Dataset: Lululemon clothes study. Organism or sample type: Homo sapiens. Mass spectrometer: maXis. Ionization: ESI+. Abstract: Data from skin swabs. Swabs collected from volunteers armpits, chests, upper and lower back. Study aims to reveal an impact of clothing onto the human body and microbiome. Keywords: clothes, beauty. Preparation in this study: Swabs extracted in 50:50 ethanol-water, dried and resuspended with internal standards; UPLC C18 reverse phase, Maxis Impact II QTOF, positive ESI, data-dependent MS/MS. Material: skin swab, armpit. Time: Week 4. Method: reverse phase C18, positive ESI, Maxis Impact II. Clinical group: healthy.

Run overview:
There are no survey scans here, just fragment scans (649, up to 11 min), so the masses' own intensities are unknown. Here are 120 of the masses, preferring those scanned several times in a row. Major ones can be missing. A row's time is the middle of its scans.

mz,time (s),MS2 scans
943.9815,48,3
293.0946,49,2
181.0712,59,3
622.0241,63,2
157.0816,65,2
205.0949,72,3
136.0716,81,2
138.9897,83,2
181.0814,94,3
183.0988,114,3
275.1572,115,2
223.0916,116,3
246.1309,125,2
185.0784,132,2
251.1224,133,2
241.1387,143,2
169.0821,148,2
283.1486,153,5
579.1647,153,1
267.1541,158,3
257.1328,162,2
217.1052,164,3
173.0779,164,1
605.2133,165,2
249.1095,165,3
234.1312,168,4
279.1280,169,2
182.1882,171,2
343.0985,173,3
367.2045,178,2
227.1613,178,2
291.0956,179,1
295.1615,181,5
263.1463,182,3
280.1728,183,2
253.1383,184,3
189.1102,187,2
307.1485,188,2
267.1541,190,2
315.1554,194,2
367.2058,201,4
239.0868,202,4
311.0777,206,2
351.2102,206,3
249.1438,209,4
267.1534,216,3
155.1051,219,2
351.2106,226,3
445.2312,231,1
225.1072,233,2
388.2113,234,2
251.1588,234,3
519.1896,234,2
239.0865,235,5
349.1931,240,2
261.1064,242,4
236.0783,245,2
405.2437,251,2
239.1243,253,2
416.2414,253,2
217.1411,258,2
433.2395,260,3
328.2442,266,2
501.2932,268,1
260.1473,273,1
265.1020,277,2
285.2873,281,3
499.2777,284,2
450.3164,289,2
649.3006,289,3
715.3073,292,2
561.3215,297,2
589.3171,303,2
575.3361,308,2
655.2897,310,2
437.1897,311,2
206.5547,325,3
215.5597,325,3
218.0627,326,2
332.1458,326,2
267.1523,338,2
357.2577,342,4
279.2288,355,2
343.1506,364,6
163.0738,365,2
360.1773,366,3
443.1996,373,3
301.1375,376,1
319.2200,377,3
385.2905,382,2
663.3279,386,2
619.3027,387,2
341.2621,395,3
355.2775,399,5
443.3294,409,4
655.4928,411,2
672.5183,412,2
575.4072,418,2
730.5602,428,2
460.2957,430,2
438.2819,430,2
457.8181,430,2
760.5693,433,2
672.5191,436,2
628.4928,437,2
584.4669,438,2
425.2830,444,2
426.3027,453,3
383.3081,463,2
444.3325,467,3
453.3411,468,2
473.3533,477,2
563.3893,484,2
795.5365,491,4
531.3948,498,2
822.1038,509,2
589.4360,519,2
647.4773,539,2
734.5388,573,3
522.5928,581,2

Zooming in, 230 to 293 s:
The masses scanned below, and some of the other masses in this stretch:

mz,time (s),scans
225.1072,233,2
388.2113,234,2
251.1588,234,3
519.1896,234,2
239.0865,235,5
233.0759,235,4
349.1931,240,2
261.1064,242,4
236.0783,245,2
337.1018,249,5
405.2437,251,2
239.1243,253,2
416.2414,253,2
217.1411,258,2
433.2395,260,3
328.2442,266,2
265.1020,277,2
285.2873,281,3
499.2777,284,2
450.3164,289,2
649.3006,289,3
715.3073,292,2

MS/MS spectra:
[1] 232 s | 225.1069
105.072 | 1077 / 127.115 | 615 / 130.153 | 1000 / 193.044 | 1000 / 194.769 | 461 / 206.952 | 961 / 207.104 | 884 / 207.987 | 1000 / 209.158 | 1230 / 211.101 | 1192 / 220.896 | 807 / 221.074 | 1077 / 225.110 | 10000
The ion is C10H18NaO4+. This ion alone may not settle the call.

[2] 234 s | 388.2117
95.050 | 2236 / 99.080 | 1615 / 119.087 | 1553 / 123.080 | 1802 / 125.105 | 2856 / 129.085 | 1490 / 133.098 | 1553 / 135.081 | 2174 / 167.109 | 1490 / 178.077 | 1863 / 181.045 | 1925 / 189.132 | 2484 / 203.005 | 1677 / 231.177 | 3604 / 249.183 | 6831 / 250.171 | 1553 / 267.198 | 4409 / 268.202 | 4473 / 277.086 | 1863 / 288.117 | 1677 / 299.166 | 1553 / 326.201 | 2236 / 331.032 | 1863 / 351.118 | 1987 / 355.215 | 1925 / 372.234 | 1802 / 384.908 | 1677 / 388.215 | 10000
Ion C19H34NO5S+, likely [M+H]+ of C19H33NO5S; structure open. This scan alone may not settle the call. Confidence 0.80.
Assigned peaks:
388.215: C19H34NO5S+ precursor
299.166: C16H27O3S+
267.198: C16H27O3+
249.183: C16H25O2+
189.132: C10H21OS+
167.109: C10H15O2+
135.081: C9H11O+
123.080: C8H11O+
119.087: C9H11+
99.080: C6H11O+
95.050: C6H7O+

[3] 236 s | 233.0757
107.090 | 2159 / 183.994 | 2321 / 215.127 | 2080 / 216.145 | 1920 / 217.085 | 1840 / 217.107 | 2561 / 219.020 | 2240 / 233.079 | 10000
Ion formula probably C11H14NaO4+. This ion alone may not settle the call.

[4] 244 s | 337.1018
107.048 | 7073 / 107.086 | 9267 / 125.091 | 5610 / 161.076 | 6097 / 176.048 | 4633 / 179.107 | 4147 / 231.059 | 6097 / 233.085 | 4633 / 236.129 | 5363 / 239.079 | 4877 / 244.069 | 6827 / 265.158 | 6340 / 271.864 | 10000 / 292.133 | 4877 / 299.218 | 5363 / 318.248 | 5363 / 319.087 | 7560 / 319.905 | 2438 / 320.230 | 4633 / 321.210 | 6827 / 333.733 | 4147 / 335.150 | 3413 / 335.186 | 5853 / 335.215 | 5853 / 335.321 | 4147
Ion formula probably C18H18NaO5+. This ion alone may not settle the call.

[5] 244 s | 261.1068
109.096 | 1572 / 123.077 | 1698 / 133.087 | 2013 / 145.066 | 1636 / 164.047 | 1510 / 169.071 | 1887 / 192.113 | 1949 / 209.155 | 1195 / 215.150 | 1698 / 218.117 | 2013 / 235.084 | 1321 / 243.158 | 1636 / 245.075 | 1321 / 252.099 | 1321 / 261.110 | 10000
Ion formula probably C13H18NaO4+. This ion alone may not settle the call.

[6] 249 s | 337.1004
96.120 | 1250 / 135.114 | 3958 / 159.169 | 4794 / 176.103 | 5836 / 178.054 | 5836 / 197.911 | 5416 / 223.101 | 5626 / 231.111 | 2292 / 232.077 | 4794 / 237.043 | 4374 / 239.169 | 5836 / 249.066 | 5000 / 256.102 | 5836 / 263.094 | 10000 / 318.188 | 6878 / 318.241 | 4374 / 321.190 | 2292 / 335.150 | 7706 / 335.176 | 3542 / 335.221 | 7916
Ion formula probably C18H18NaO5+. This ion alone may not settle the call.

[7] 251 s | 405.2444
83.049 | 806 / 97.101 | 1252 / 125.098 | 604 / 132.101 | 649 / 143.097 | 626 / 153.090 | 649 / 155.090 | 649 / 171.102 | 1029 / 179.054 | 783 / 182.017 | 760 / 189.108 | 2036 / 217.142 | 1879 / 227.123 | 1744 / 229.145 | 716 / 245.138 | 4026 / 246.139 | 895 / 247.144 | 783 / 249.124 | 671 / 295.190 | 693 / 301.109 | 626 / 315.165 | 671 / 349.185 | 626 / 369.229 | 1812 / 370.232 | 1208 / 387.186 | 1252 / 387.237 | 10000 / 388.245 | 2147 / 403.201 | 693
Ion formula probably C20H37O8+.
Assigned peaks:
387.237: C20H35O7+
369.229: C20H33O6+
349.185: C16H29O8+
295.190: C17H27O4+
245.138: C12H21O5+
229.145: C12H21O4+
217.142: C11H21O4+
179.054: C6H11O6+
171.102: C9H15O3+
153.090: C9H13O2+
125.098: C8H13O+
97.101: C7H13+
83.049: C5H7O+

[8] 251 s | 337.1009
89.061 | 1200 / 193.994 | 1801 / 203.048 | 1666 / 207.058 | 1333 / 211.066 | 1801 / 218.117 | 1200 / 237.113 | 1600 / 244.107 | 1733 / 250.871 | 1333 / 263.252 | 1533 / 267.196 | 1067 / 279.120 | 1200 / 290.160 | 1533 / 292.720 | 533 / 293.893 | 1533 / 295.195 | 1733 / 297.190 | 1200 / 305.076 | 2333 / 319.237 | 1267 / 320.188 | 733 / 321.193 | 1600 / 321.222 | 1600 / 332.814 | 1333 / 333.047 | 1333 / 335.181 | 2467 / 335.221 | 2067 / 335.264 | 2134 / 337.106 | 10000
Ion formula probably C18H18NaO5+. This ion alone may not settle the call.

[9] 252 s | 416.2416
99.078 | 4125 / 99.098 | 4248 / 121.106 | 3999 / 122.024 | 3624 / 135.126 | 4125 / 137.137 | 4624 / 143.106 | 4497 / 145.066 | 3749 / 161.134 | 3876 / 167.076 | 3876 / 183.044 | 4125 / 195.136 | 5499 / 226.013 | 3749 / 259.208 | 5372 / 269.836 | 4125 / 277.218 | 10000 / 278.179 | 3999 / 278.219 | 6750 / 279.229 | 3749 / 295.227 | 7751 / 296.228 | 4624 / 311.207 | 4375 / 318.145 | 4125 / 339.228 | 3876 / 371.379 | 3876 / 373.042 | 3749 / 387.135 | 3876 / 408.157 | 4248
Ion C21H38NO5S+, likely [M+H]+ of C21H37NO5S; structure open. This scan alone may not settle the call. Confidence 0.79.
Assigned peaks:
311.207: C18H31O2S+
295.227: C18H31O3+
279.229: C18H31O2+
278.179: C13H28NO3S+
195.136: C12H19O2+
183.044: C12H7O2+
161.134: C12H17+
143.106: C8H15O2+
122.024: C6H4NO2+

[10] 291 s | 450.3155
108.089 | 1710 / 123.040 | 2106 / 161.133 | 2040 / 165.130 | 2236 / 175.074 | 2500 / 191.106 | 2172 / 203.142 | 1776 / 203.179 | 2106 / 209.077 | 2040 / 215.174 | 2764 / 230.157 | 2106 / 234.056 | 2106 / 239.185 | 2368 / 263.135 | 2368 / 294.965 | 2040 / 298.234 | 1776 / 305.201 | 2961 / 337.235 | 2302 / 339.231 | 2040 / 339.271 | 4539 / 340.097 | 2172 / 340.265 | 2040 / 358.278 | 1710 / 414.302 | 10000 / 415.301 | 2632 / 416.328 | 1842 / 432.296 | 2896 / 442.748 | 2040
The ion is C26H44NO5+. This scan alone may not settle the call.

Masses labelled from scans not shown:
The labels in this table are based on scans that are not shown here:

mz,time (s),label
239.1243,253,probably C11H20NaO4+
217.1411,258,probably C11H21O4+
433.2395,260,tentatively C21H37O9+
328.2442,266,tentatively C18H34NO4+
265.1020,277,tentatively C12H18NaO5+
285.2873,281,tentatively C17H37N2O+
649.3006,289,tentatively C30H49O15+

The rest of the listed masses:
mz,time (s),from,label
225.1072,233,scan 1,probably C10H18NaO4+
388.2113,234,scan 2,probably C19H33NO5S [M+H]+
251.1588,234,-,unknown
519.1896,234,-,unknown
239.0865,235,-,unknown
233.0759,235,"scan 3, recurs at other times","tentatively C11H14NaO4+ (perhaps background, or a peak's tail)"
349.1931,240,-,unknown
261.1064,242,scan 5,tentatively C13H18NaO4+
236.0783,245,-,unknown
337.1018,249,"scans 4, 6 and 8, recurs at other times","tentatively C18H18NaO5+ (perhaps background, or a peak's tail)"
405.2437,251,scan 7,tentatively C20H37O8+
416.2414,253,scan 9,probably C21H37NO5S [M+H]+
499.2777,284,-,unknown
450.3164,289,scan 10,probably C26H44NO5+
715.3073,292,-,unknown